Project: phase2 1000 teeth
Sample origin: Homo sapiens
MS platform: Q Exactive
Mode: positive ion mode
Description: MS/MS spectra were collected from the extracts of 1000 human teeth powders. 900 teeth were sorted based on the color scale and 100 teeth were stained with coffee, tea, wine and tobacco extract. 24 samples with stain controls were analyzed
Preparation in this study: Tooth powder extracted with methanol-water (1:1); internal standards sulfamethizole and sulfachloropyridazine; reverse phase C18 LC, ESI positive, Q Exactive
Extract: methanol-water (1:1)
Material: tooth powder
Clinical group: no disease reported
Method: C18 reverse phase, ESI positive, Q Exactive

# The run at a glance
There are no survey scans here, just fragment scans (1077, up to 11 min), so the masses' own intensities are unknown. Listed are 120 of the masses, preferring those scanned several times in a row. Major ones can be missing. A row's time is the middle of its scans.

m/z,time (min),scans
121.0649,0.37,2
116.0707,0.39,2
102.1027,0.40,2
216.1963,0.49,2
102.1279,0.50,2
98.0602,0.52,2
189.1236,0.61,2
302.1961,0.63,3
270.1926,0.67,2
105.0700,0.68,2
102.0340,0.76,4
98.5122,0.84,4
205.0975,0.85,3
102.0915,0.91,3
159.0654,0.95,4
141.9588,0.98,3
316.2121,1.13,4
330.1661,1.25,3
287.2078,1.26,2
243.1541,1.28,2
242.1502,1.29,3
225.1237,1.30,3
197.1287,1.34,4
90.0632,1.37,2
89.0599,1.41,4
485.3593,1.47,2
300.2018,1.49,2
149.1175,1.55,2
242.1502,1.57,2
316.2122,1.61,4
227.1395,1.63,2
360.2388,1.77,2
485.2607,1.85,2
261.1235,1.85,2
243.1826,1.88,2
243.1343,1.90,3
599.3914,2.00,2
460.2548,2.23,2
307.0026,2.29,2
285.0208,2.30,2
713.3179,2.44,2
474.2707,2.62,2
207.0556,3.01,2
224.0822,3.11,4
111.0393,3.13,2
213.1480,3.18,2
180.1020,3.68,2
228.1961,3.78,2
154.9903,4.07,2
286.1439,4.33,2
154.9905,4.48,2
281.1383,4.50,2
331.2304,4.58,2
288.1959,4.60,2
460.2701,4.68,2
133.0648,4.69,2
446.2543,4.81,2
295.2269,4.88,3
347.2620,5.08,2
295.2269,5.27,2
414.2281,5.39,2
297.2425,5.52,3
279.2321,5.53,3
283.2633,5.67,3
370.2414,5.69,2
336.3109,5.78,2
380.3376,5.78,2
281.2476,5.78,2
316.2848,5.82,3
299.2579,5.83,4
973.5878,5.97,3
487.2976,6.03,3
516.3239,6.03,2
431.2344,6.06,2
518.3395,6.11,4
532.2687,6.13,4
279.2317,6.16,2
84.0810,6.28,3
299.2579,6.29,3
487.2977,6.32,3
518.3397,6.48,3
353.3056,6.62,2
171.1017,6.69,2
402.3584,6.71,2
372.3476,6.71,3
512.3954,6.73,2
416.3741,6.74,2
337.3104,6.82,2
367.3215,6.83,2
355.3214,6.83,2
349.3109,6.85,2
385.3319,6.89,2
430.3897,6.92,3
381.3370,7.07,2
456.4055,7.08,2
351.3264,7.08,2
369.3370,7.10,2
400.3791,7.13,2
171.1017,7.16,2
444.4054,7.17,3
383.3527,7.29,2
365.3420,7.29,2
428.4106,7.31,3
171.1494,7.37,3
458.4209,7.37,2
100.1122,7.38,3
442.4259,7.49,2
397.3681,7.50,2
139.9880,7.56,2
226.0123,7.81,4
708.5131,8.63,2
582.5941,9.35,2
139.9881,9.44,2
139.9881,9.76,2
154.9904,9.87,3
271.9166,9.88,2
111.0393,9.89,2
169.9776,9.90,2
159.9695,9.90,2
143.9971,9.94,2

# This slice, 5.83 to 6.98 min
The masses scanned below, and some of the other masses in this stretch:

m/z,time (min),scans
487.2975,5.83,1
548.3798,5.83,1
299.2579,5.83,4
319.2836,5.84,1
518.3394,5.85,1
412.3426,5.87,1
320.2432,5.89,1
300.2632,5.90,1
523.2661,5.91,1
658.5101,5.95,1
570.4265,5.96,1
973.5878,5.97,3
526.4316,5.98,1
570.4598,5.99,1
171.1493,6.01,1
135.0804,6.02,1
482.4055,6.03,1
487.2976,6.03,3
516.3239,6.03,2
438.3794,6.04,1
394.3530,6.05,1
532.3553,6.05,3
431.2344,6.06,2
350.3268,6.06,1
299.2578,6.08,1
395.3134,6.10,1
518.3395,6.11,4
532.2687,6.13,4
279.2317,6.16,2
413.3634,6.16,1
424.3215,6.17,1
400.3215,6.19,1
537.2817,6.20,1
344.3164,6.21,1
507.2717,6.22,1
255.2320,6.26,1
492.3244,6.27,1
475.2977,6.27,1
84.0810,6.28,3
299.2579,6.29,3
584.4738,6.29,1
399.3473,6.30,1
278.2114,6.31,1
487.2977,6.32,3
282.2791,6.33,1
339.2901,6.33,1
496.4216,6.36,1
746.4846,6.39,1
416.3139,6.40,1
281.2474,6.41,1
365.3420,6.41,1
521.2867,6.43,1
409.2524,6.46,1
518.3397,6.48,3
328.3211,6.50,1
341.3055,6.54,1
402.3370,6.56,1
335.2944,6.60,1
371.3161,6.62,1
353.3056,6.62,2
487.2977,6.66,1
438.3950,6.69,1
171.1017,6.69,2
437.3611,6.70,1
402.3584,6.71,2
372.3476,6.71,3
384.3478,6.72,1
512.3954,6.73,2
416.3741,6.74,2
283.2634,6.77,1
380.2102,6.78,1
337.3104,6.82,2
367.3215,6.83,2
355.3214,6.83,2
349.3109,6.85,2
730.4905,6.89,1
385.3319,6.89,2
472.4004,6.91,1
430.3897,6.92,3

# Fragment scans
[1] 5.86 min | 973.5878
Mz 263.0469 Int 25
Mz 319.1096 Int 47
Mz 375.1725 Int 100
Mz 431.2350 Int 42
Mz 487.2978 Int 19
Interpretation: Tentative composition C58H87O8P2+. Confidence 0.83.
Annotated peaks:
  431.2350 C25H36O4P+
  375.1725 C21H28O4P+
  319.1096 C17H20O4P+
  263.0469 C13H12O4P+

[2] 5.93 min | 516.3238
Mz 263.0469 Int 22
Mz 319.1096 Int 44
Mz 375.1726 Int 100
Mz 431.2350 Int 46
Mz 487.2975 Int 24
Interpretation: Tentative composition C32H42N3O3+. A better scan would help confirm this. Confidence 0.77.
Annotated peaks:
  487.2975 C31H39N2O3+
  431.2350 C27H31N2O3+
  375.1726 C23H23N2O3+
  319.1096 C19H15N2O3+

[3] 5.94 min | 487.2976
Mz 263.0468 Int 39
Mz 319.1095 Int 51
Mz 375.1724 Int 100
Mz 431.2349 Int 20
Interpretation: [M+H]+ of C29H43O4P; best candidate, uncertain: CC(C)(C)c1cc2c(c(C(C)(C)C)c1)OP(=O)(O)Oc1c(cc(C(C)(C)C)cc1C(C)(C)C)C2. Confidence 0.54. Likely class: Organic phosphoric acids and derivatives.
Annotated peaks:
  431.2349 C25H36O4P+
  375.1724 C21H28O4P+
  319.1095 C17H20O4P+
  263.0468 C13H12O4P+
Candidates for C29H43O4P [M+H]+, with the chance of each:
  0.54 CC(C)(C)c1cc2c(c(C(C)(C)C)c1)OP(=O)(O)Oc1c(cc(C(C)(C)C)cc1C(C)(C)C)C2
  0.04 CC(C)(C)c1ccc2c(C(C)(C)C)c1Cc1c(C(C)(C)C)ccc(c1C(C)(C)C)OP(=O)(O)O2
  0.04 COP1(=O)Oc2c(cc(C(C)(C)C)cc2C(C)(C)C)-c2cc(C(C)(C)C)cc(C(C)(C)C)c2O1
  0.04 CC(C)(C)c1cc2c(c(C(C)(C)C)c1)Cc1c(cc(C(C)(C)C)cc1C(C)(C)C)OP(=O)(O)O2
  0.34 other

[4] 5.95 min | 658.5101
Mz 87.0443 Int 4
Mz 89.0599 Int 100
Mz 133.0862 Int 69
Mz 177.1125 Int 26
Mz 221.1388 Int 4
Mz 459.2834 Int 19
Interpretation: Ion C33H72NO11+, likely [M+NH4]+ of C33H68O11; structure open. Confidence 0.78. Likely class: Organooxygen compounds.
Annotated peaks:
  177.1125 C8H17O4+
  133.0862 C6H13O3+
  89.0599 C4H9O2+
  87.0443 C4H7O2+
Candidates for C33H68O11 [M+NH4]+, with the chance of each:
  0.23 C13-Alcohol-10-ethoxylate, CCCCCCCCCCCCCOCCOCCOCCOCCOCCOCCOCCOCCOCCOCCO
  0.20 CCCCCCCCCCCC(C)OCCOCCOCCOCCOCCOCCOCCOCCOCCOCCO
  0.05 CC(C)CCCCCCCCCCOCCOCCOCCOCCOCCOCCOCCOCCOCCOCCO
  0.52 other

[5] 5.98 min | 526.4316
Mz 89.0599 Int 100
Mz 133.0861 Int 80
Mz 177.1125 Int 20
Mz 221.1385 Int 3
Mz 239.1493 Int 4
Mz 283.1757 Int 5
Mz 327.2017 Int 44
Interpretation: Ion C27H60NO8+, likely [M+NH4]+ of C27H56O8; structure open. Confidence 0.99. Likely class: Organooxygen compounds.
Annotated peaks:
  327.2017 C14H31O8+
  283.1757 C12H27O7+
  239.1493 C10H23O6+
Candidates for C27H56O8 [M+NH4]+, with the chance of each:
  0.19 CCCCCCCCCCCCCOCCOCCOCCOCCOCCOCCOCCO
  0.10 CCCCCCCCCCCC(C)OCCOCCOCCOCCOCCOCCOCCO (in silico)
  0.71 other

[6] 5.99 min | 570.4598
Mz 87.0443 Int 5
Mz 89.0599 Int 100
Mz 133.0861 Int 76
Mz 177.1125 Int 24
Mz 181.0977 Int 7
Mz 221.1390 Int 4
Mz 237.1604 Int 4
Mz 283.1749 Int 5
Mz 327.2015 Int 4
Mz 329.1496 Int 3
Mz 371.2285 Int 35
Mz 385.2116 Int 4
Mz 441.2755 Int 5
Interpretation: Ion C29H64NO9+, likely [M+NH4]+ of C29H60O9; structure open. Confidence 0.95. Likely class: Organooxygen compounds.
Annotated peaks:
  371.2285 C16H35O9+
  283.1749 C12H27O7+
  177.1125 C8H17O4+
  133.0861 C6H13O3+
  89.0599 C4H9O2+
  87.0443 C4H7O2+
Candidates for C29H60O9 [M+NH4]+, with the chance of each:
  0.26 CCCCCCCCCCCC(C)OCCOCCOCCOCCOCCOCCOCCOCCO
  0.14 CCCCCCCCCCCCCOCCOCCOCCOCCOCCOCCOCCOCCO
  0.04 CCCCCCCCCCC(CC)OCCOCCOCCOCCOCCOCCOCCOCCO (in silico)
  0.03 CCCCCCC(CCCCCC)OCCOCCOCCOCCOCCOCCOCCOCCO (in silico)
  0.53 other

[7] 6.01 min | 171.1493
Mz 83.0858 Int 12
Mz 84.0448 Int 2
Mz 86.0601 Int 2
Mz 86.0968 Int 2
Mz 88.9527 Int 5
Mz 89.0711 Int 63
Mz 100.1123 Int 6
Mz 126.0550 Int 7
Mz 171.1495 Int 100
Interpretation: Ion C9H19N2O+, likely [M+H]+ of C9H18N2O; structure open. Confidence 0.91.
Annotated peaks:
  171.1495 C9H19N2O+ (precursor)
  100.1123 C6H14N+
  89.0711 C3H9N2O+
  83.0858 C6H11+
Candidates for C9H18N2O [M+H]+, with the chance of each:
  0.13 2-amino-N-cyclohexylpropanamide, CC(N)C(=O)NC1CCCCC1
  0.06 1-Cyclohexyl-3-ethylurea, CCNC(=O)NC1CCCCC1
  0.81 other

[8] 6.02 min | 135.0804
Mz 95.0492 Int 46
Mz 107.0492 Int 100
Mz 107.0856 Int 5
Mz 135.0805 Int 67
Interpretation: The ion is C9H11O+. Confidence 1.00. Likely class: Phenol ethers.
Annotated peaks:
  135.0805 C9H11O+ (precursor)
  107.0856 C8H11+
  107.0492 C7H7O+
  95.0492 C6H7O+

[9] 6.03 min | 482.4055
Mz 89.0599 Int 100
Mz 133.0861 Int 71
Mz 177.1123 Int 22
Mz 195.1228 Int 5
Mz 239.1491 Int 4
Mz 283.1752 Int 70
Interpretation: Ion C25H56NO7+, likely [M+NH4]+ of C25H52O7; structure open. Confidence 0.89. Likely class: Organooxygen compounds.
Annotated peaks:
  283.1752 C12H27O7+
  195.1228 C8H19O5+
Candidates for C25H52O7 [M+NH4]+, with the chance of each:
  0.27 CCCCCCCCCCCCCOCCOCCOCCOCCOCCOCCO
  0.08 CCCCCCCCCCCC(C)OCCOCCOCCOCCOCCOCCO (in silico)
  0.65 other

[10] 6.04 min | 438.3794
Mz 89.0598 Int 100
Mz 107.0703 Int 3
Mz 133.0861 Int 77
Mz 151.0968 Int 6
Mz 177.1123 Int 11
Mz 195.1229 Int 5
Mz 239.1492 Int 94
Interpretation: Ion C23H52NO6+, likely [M+NH4]+ of C23H48O6; structure open. Confidence 0.89. Likely class: Organooxygen compounds.
Annotated peaks:
  239.1492 C10H23O6+
  195.1229 C8H19O5+
  151.0968 C6H15O4+
Candidates for C23H48O6 [M+NH4]+, with the chance of each:
  0.20 2-[2-[2-[2-(2-tridecoxyethoxy)ethoxy]ethoxy]ethoxy]ethanol, CCCCCCCCCCCCCOCCOCCOCCOCCOCCO
  0.11 CCCCCCCCCCCC(C)OCCOCCOCCOCCOCCO (in silico)
  0.69 other

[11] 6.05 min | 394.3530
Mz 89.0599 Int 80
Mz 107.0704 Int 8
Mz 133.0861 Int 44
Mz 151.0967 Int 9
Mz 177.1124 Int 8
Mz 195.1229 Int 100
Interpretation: Ion C21H48NO5+, likely [M+NH4]+ of C21H44O5; structure open. Confidence 0.98. Likely class: Organooxygen compounds.
Annotated peaks:
  195.1229 C8H19O5+
  151.0967 C6H15O4+
  107.0704 C4H11O3+
Candidates for C21H44O5 [M+NH4]+, with the chance of each:
  0.13 2-[2-[2-(2-tridecoxyethoxy)ethoxy]ethoxy]ethanol, CCCCCCCCCCCCCOCCOCCOCCOCCO
  0.06 2-[2-[2-(2-tridecan-7-yloxyethoxy)ethoxy]ethoxy]ethanol, CCCCCCC(CCCCCC)OCCOCCOCCOCCO
  0.04 CCCCCCCCCCCC(C)OCCOCCOCCOCCO (in silico)
  0.77 other

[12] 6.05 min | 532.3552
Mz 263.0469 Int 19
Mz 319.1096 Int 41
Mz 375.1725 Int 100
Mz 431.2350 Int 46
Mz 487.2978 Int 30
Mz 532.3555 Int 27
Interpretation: Losses from the precursor: C2H7N to 487.2978. Tentative formulas, best first: C31H51NO4P+ 0.39.

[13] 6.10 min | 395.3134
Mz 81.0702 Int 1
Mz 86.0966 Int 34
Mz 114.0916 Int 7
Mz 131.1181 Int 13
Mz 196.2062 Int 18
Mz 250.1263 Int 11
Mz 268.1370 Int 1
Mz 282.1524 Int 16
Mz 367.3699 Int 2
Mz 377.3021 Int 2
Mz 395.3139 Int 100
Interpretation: Low-mass fragments fit 131.1181 C6H15N2O+, 114.0916 C6H12NO+, 86.0966 C5H12N+. Commonly read as 86.0966 (leucine or isoleucine immonium), though other structures fit.

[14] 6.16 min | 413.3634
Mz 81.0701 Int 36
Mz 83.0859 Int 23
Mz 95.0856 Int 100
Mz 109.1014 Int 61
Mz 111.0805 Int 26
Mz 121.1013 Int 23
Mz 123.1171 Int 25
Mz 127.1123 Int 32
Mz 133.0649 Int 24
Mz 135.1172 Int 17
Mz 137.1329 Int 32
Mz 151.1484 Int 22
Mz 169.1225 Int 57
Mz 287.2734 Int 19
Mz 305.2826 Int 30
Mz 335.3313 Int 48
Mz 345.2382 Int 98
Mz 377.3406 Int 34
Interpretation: Ion C25H49O4+, likely [M+H]+ of C25H48O4; structure open. Confidence 0.82.
Annotated peaks:
  377.3406 C25H45O2+
  335.3313 C23H43O+
  169.1225 C10H17O2+
  151.1484 C11H19+
  137.1329 C10H17+
  135.1172 C10H15+
  133.0649 C9H9O+
  127.1123 C8H15O+
  123.1171 C9H15+
  121.1013 C9H13+
  111.0805 C7H11O+
  109.1014 C8H13+
  95.0856 C7H11+
  83.0859 C6H11+
  81.0701 C6H9+

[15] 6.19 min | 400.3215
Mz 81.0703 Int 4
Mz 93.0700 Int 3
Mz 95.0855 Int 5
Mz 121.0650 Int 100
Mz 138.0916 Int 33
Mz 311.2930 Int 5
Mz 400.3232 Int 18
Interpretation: FA 18:2 amide of tyramine, C26H41NO2, [M+H]+ (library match). Double-bond position and branching are not determined. Belongs to N-acyl amide.
Annotated peaks:
  400.3232 C26H42NO2+ (precursor)
  138.0916 C8H12NO+
  121.0650 C8H9O+
  95.0855 C7H11+
  93.0700 C7H9+
  81.0703 C6H9+

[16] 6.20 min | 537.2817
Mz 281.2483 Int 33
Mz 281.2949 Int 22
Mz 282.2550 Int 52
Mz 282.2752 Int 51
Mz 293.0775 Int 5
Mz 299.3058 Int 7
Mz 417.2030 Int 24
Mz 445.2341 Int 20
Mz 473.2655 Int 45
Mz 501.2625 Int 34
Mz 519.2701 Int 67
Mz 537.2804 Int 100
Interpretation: Ion C30H42NaO7+, likely [M+Na]+ of C30H42O7; structure open. Confidence 0.74.
Annotated peaks:
  537.2804 C30H42NaO7+ (precursor)
  473.2655 C29H38NaO4+
  445.2341 C27H34NaO4+
  417.2030 C25H30NaO4+
  281.2483 C18H33O2+
Candidates for C30H42O7 [M+Na]+, with the chance of each:
  0.35 Cucurbitacin I, CC(C)(O)C=CC(=O)C(C)(O)C1C(O)CC2(C)C3CC=C4C(C=C(O)C(=O)C4(C)C)C3(C)C(=O)CC12C
  0.65 other

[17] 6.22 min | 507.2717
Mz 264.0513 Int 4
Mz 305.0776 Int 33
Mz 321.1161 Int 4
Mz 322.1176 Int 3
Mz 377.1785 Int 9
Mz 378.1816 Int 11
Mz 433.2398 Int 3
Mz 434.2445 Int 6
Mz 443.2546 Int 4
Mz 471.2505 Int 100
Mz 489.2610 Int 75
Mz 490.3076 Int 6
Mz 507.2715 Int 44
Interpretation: [M+Na]+ of C29H40O6; a weak lead is CCCc1ccc(C2OC(C(O)CO)C3OC(c4ccc(CCC)cc4)OC(CCC)C3O2)cc1 or something close to it. This ion alone may not settle the call. Confidence 0.54.
Annotated peaks:
  507.2715 C29H40NaO6+ (precursor)
  489.2610 C29H38NaO5+
  378.1816 C22H27NaO4+•

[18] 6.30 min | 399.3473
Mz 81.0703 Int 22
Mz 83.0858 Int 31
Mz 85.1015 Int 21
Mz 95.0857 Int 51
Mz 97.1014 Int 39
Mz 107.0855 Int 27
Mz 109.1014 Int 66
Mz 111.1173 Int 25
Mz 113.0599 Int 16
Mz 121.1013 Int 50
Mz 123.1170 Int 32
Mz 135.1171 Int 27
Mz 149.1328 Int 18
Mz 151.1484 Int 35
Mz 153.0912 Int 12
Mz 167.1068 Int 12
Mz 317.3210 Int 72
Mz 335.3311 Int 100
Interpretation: Ion C24H47O4+, likely [M+H]+ of C24H46O4; structure open. Confidence 0.99.
Annotated peaks:
  335.3311 C23H43O+
  317.3210 C23H41+
  167.1068 C10H15O2+
  153.0912 C9H13O2+
  151.1484 C11H19+
  149.1328 C11H17+
  135.1171 C10H15+
  123.1170 C9H15+
  121.1013 C9H13+
  113.0599 C6H9O2+
  111.1173 C8H15+
  109.1014 C8H13+
  107.0855 C8H11+
  97.1014 C7H13+
  95.0857 C7H11+
  85.1015 C6H13+
  83.0858 C6H11+
  81.0703 C6H9+

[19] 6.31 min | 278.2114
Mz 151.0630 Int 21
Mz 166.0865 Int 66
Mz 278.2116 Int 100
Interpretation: [M+H]+ of C17H27NO2: 2-Ethylhexyl 4-(dimethylamino)benzoate, CCCCC(CC)COC(=O)c1ccc(N(C)C)cc1. Confidence 0.93. Likely class: Benzene and substituted derivatives.
Annotated peaks:
  278.2116 C17H28NO2+ (precursor)
  166.0865 C9H12NO2+ from *OC(=O)c1ccc(N(C)C)cc1
  151.0630 C8H9NO2+•
Candidates for C17H27NO2 [M+H]+, with the chance of each:
  0.93 2-Ethylhexyl 4-(dimethylamino)benzoate, CCCCC(CC)COC(=O)c1ccc(N(C)C)cc1
  0.07 other

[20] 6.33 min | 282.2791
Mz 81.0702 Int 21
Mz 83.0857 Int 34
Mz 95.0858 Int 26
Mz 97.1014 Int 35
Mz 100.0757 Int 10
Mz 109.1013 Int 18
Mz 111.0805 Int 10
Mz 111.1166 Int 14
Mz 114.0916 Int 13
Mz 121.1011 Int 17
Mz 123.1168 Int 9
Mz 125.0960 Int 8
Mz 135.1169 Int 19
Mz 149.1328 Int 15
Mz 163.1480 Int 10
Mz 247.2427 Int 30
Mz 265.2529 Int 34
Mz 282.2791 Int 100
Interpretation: C18H35NO, seen as [M+H]+: FA 18:1 amide. (fatty acid amide).
Annotated peaks:
  282.2791 C18H36NO+ (precursor)
  265.2529 C18H33O+
  247.2427 C18H31+
  149.1328 C11H17+
  135.1169 C10H15+
  125.0960 C8H13O+
  123.1168 C9H15+
  121.1011 C9H13+
  114.0916 C6H12NO+
  111.1166 C8H15+
  111.0805 C7H11O+
  109.1013 C8H13+
  100.0757 C5H10NO+
  97.1014 C7H13+
  95.0858 C7H11+
  83.0857 C6H11+
  81.0702 C6H9+

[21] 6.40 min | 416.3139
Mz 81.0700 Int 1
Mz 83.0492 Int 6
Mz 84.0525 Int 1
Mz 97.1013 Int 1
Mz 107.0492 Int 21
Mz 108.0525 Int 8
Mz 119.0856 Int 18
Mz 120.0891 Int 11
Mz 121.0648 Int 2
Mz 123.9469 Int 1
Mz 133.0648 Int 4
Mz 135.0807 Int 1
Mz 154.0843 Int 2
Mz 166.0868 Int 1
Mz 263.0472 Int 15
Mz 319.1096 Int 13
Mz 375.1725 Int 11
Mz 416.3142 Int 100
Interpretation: The ion is C24H43NNaO3+. This ion alone may not settle the call.

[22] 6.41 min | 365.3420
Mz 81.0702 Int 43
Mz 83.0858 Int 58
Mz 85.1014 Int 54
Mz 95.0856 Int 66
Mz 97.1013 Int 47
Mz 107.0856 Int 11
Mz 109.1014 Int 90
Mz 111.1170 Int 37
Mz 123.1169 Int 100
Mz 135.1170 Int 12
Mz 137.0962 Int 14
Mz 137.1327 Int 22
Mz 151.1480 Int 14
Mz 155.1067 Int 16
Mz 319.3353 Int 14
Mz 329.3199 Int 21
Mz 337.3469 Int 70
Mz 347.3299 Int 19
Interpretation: Tentatively the lipid FA 24:2 (C24H44O2, [M+H]+). Confidence 0.65.
Annotated peaks:
  347.3299 C24H43O+
  337.3469 C23H45O+
  329.3199 C24H41+
  319.3353 C23H43+
  155.1067 C9H15O2+
  151.1480 C11H19+
  137.1327 C10H17+
  137.0962 C9H13O+
  135.1170 C10H15+
  123.1169 C9H15+
  111.1170 C8H15+
  109.1014 C8H13+
  107.0856 C8H11+
  97.1013 C7H13+
  95.0856 C7H11+
  85.1014 C6H13+
  83.0858 C6H11+
  81.0702 C6H9+

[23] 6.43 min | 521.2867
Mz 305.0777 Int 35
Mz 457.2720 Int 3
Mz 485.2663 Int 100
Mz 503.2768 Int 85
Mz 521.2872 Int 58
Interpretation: Tentative composition C30H42NaO6+. This ion alone may not settle the call. Confidence 0.63.
Annotated peaks:
  521.2872 C30H42NaO6+ (precursor)
  503.2768 C30H40NaO5+
  305.0777 C17H14NaO4+

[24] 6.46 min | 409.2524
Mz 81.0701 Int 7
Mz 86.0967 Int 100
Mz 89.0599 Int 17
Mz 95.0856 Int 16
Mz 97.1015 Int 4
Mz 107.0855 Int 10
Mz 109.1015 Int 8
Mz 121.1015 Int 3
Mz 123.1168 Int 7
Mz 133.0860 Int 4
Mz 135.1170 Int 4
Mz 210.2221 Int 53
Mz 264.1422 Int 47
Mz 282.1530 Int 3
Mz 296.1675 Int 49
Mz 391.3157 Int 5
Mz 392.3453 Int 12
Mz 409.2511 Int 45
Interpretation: Tentative formulas, best first: C22H37N2O3S+ 0.59. If right, neutral C22H36N2O3S, [M+H]+. Under C22H37N2O3S+: assigned ions: 296.1675 C16H26NO2S+, 264.1422 C15H22NOS+, 210.2221 C14H28N+, 135.1170 C10H15+, 123.1168 C9H15+, 109.1015 C8H13+, 107.0855 C8H11+, 97.1015 C7H13+, 95.0856 C7H11+, 86.0967 C5H12N+, 81.0701 C6H9+.

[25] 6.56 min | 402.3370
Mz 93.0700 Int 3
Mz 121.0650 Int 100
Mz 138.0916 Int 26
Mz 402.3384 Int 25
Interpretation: Ion C26H44NO2+, likely [M+H]+ of C26H43NO2; structure open. Confidence 0.94. Likely class: Phenols.
Annotated peaks:
  402.3384 C26H44NO2+ (precursor)
  138.0916 C8H12NO+
  121.0650 C8H9O+

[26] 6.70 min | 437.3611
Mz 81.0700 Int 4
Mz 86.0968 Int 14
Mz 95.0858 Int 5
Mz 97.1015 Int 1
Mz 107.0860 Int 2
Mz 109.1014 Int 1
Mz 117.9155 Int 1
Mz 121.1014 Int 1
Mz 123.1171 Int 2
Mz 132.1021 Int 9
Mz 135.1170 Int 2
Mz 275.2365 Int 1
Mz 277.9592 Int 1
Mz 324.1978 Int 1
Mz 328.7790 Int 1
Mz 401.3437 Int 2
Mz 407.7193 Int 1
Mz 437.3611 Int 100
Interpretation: Low-mass fragments fit 135.1170 C10H15+, 132.1021 C6H14NO2+, 123.1171 C9H15+, 121.1014 C9H13+, 109.1014 C8H13+, 107.0860 C8H11+, 97.1015 C7H13+, 95.0858 C7H11+, 86.0968 C5H12N+, 81.0700 C6H9+. Commonly read as 86.0968 (leucine or isoleucine immonium), though other structures fit.

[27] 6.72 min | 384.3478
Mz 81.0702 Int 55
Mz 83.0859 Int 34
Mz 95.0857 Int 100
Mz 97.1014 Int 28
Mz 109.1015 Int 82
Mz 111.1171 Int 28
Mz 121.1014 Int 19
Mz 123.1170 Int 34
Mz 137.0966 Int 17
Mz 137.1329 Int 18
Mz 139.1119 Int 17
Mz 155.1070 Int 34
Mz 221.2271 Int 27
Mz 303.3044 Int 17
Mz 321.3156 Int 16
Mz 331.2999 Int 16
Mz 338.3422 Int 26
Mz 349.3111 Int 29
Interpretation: The ion is C23H46NO3+. Confidence 0.99.
Annotated peaks:
  349.3111 C23H41O2+
  338.3422 C22H44NO+
  331.2999 C23H39O+
  321.3156 C22H41O+
  303.3044 C22H39+
  221.2271 C16H29+
  155.1070 C9H15O2+
  139.1119 C9H15O+
  137.1329 C10H17+
  137.0966 C9H13O+
  123.1170 C9H15+
  121.1014 C9H13+
  111.1171 C8H15+
  109.1015 C8H13+
  97.1014 C7H13+
  95.0857 C7H11+
  83.0859 C6H11+
  81.0702 C6H9+

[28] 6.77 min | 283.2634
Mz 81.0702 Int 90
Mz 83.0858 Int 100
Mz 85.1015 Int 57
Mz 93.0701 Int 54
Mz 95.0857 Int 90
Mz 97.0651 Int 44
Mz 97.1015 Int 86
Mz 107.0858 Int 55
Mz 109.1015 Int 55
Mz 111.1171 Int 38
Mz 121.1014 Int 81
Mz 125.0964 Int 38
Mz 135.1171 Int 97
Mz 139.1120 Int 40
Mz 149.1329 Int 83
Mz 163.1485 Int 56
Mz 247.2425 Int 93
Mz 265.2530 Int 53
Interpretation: The ion is C18H35O2+. Confidence 1.00.
Annotated peaks:
  265.2530 C18H33O+
  247.2425 C18H31+
  149.1329 C11H17+
  139.1120 C9H15O+
  135.1171 C10H15+
  125.0964 C8H13O+
  121.1014 C9H13+
  111.1171 C8H15+
  109.1015 C8H13+
  107.0858 C8H11+
  97.1015 C7H13+
  97.0651 C6H9O+
  95.0857 C7H11+
  93.0701 C7H9+
  85.1015 C6H13+
  83.0858 C6H11+
  81.0702 C6H9+

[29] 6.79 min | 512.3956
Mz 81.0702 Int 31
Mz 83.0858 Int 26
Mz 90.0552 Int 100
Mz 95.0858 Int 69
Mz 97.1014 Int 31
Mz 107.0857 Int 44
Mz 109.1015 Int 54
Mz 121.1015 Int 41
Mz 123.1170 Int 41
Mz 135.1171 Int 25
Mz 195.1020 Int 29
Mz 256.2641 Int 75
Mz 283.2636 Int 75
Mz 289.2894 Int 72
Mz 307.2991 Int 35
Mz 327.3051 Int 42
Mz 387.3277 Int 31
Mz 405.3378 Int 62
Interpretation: Tentative composition C29H54NO6+. Confidence 0.77.
Annotated peaks:
  405.3378 C26H45O3+
  387.3277 C26H43O2+
  307.2991 C21H39O+
  289.2894 C21H37+
  283.2636 C18H35O2+
  256.2641 C16H34NO+
  195.1020 C11H15O3+
  135.1171 C10H15+
  123.1170 C9H15+
  121.1015 C9H13+
  109.1015 C8H13+
  107.0857 C8H11+
  97.1014 C7H13+
  95.0858 C7H11+
  90.0552 C3H8NO2+
  83.0858 C6H11+
  81.0702 C6H9+

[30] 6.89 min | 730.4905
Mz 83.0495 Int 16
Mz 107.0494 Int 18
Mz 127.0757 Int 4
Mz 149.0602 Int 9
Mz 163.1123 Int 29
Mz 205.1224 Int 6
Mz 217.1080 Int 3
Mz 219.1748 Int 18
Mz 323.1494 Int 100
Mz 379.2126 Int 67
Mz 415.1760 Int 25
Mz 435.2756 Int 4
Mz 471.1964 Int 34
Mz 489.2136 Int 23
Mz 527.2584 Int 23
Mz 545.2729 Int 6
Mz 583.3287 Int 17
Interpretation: Ion C42H68NO9+, likely [M+NH4]+ of C42H64O9; structure open. Confidence 0.91. Likely class: Benzene and substituted derivatives.
Annotated peaks:
  489.2136 C26H33O9+
  435.2756 C25H39O6+
  415.1760 C23H27O7+
  379.2126 C21H31O6+
  323.1494 C17H23O6+
  219.1748 C15H23O+
  205.1224 C13H17O2+
  163.1123 C11H15O+
  149.0602 C9H9O2+
  107.0494 C7H7O+
  83.0495 C5H7O+
Candidates for C42H64O9 [M+NH4]+, with the chance of each:
  0.12 CCC(=O)OCC(CO)(COC(=O)CCc1cc(C(C)(C)C)c(O)c(C(C)(C)C)c1)COC(=O)CCc1cc(C(C)(C)C)c(O)c(C(C)(C)C)c1 (in silico)
  0.08 CC(C)(C)c1cc(CCC(=O)OCC(CO)(COCC2CO2)COC(=O)CCc2cc(C(C)(C)C)c(O)c(C(C)(C)C)c2)cc(C(C)(C)C)c1O (in silico)
  0.80 other

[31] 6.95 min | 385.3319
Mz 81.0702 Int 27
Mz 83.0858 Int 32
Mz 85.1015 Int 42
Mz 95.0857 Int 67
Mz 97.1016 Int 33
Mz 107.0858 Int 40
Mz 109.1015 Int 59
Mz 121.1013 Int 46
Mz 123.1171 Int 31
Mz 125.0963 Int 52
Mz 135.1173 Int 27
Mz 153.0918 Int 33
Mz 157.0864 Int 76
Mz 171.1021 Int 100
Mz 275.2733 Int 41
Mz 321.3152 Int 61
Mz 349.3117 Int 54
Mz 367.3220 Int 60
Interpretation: Ion C23H45O4+, likely [M+H]+ of C23H44O4; structure open. Confidence 0.83.
Annotated peaks:
  367.3220 C23H43O3+
  349.3117 C23H41O2+
  321.3152 C22H41O+
  275.2733 C20H35+
  171.1021 C9H15O3+
  157.0864 C8H13O3+
  153.0918 C9H13O2+
  135.1173 C10H15+
  125.0963 C8H13O+
  123.1171 C9H15+
  121.1013 C9H13+
  109.1015 C8H13+
  107.0858 C8H11+
  97.1016 C7H13+
  95.0857 C7H11+
  85.1015 C6H13+
  83.0858 C6H11+
  81.0702 C6H9+

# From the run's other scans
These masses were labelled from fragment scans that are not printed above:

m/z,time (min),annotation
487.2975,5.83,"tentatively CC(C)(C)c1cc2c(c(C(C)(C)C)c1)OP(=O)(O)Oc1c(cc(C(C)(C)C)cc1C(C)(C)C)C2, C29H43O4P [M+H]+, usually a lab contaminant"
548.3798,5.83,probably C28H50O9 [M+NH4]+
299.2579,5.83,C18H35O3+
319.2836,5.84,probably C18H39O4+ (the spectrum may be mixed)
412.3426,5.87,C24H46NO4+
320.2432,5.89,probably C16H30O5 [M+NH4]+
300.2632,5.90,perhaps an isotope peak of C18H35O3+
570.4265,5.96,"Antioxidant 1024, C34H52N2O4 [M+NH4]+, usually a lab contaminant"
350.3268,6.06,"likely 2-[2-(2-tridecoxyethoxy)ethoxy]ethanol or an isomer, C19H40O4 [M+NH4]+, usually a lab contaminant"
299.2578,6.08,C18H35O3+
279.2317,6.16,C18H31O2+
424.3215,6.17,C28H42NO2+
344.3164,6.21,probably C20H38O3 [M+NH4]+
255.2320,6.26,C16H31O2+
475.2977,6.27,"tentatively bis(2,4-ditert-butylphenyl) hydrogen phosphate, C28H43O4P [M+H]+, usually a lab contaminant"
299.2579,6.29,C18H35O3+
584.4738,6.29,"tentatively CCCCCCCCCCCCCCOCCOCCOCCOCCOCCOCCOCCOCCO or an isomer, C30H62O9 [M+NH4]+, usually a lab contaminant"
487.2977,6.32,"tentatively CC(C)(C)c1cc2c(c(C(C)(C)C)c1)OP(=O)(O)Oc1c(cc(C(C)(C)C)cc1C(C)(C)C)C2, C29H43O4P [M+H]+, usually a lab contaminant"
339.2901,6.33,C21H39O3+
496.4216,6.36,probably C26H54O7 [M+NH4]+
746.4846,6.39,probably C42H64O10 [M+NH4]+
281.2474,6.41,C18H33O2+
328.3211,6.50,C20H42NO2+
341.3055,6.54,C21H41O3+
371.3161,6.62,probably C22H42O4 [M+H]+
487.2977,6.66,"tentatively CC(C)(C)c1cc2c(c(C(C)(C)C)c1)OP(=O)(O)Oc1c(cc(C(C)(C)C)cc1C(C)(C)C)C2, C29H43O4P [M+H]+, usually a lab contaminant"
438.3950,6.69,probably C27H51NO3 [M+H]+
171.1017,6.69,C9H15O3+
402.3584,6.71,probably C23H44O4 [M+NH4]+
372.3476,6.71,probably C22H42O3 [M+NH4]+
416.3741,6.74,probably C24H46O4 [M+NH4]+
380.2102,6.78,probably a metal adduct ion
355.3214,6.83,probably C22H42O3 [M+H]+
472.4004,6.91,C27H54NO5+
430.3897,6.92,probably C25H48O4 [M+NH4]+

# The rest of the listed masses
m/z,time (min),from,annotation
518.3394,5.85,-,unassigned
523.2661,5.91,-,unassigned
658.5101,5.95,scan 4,probably C33H68O11 [M+NH4]+
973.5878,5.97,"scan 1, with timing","probably [2M+H]+ of the molecule that gives 487.2976 (C29H43O4P), usually a lab contaminant"
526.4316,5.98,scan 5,"probably C27H56O8 [M+NH4]+, in a PEG-type series, so probably a contaminant"
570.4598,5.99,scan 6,"probably C29H60O9 [M+NH4]+, in a PEG-type series, so probably a contaminant"
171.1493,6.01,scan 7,probably C9H18N2O [M+H]+
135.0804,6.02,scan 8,C9H11O+
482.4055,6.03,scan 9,"probably C25H52O7 [M+NH4]+, in a PEG-type series, so probably a contaminant"
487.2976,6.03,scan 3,"tentatively CC(C)(C)c1cc2c(c(C(C)(C)C)c1)OP(=O)(O)Oc1c(cc(C(C)(C)C)cc1C(C)(C)C)C2, C29H43O4P [M+H]+, usually a lab contaminant"
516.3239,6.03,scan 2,tentatively C32H42N3O3+
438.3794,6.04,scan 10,"probably C23H48O6 [M+NH4]+, in a PEG-type series, so probably a contaminant"
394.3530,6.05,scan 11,"probably C21H44O5 [M+NH4]+, in a PEG-type series, so probably a contaminant"
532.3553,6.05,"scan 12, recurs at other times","unassigned (perhaps background, or a peak's tail)"
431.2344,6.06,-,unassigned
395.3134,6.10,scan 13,unassigned
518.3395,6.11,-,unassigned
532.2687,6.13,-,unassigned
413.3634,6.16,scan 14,probably C25H48O4 [M+H]+
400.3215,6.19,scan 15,"putatively FA 18:2 amide of tyramine, C26H41NO2 [M+H]+"
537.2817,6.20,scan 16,probably C30H42O7 [M+Na]+
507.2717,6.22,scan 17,"tentatively CCCc1ccc(C2OC(C(O)CO)C3OC(c4ccc(CCC)cc4)OC(CCC)C3O2)cc1 or an isomer, C29H40O6 [M+Na]+"
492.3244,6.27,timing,"probably [M+NH4]+ of the molecule that gives 475.2977 (C28H43O4P), usually a lab contaminant"
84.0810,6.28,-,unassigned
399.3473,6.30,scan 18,probably C24H46O4 [M+H]+
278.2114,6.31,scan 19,"2-Ethylhexyl 4-(dimethylamino)benzoate, C17H27NO2 [M+H]+"
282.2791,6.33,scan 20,"putatively FA 18:1 amide, C18H35NO [M+H]+, usually a lab contaminant"
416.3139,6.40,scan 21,probably C24H43NNaO3+
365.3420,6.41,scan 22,"tentatively FA 24:2, C24H44O2 [M+H]+"
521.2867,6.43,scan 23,tentatively C30H42NaO6+
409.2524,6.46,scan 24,unassigned
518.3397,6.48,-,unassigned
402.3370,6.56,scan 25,probably C26H43NO2 [M+H]+
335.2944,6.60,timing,probably [M+H-2H2O]+ of the molecule that gives 371.3161 (C22H42O4)
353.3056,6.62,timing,probably [M+H-H2O]+ of the molecule that gives 371.3161 (C22H42O4)
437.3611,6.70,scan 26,unassigned
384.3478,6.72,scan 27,C23H46NO3+
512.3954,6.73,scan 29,tentatively C29H54NO6+
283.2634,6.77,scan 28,C18H35O2+
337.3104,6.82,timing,probably [M+H-H2O]+ of the molecule that gives 355.3214 (C22H42O3)
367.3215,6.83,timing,probably [M+H-H2O]+ of the molecule that gives 385.3319 (C23H44O4)
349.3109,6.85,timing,probably [M+H-2H2O]+ of the molecule that gives 385.3319 (C23H44O4)
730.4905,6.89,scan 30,probably C42H64O9 [M+NH4]+
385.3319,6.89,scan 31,probably C23H44O4 [M+H]+

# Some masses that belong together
- At 6.03 min, 2 masses probably come from one molecule, tentatively CC(C)(C)c1cc2c(c(C(C)(C)C)c1)OP(=O)(O)Oc1c(cc(C(C)(C)C)cc1C(C)(C)C)C2 (C29H43O4P), usually a lab contaminant: 487.2976 [M+H]+ and 973.5878 [2M+H]+.
- At 6.27 min, 2 masses probably come from one molecule, tentatively bis(2,4-ditert-butylphenyl) hydrogen phosphate (C28H43O4P), usually a lab contaminant: 475.2977 [M+H]+ and 492.3244 [M+NH4]+.
- At 6.62 min, 3 masses probably come from one molecule, C22H42O4: 371.3161 [M+H]+, 353.3056 [M+H-H2O]+ and 335.2944 [M+H-2H2O]+.
- At 6.83 min, 2 masses probably come from one molecule, C22H42O3: 355.3214 [M+H]+ and 337.3104 [M+H-H2O]+.
- At 6.89 min, 3 masses probably come from one molecule, C23H44O4: 385.3319 [M+H]+, 367.3215 [M+H-H2O]+ and 349.3109 [M+H-2H2O]+.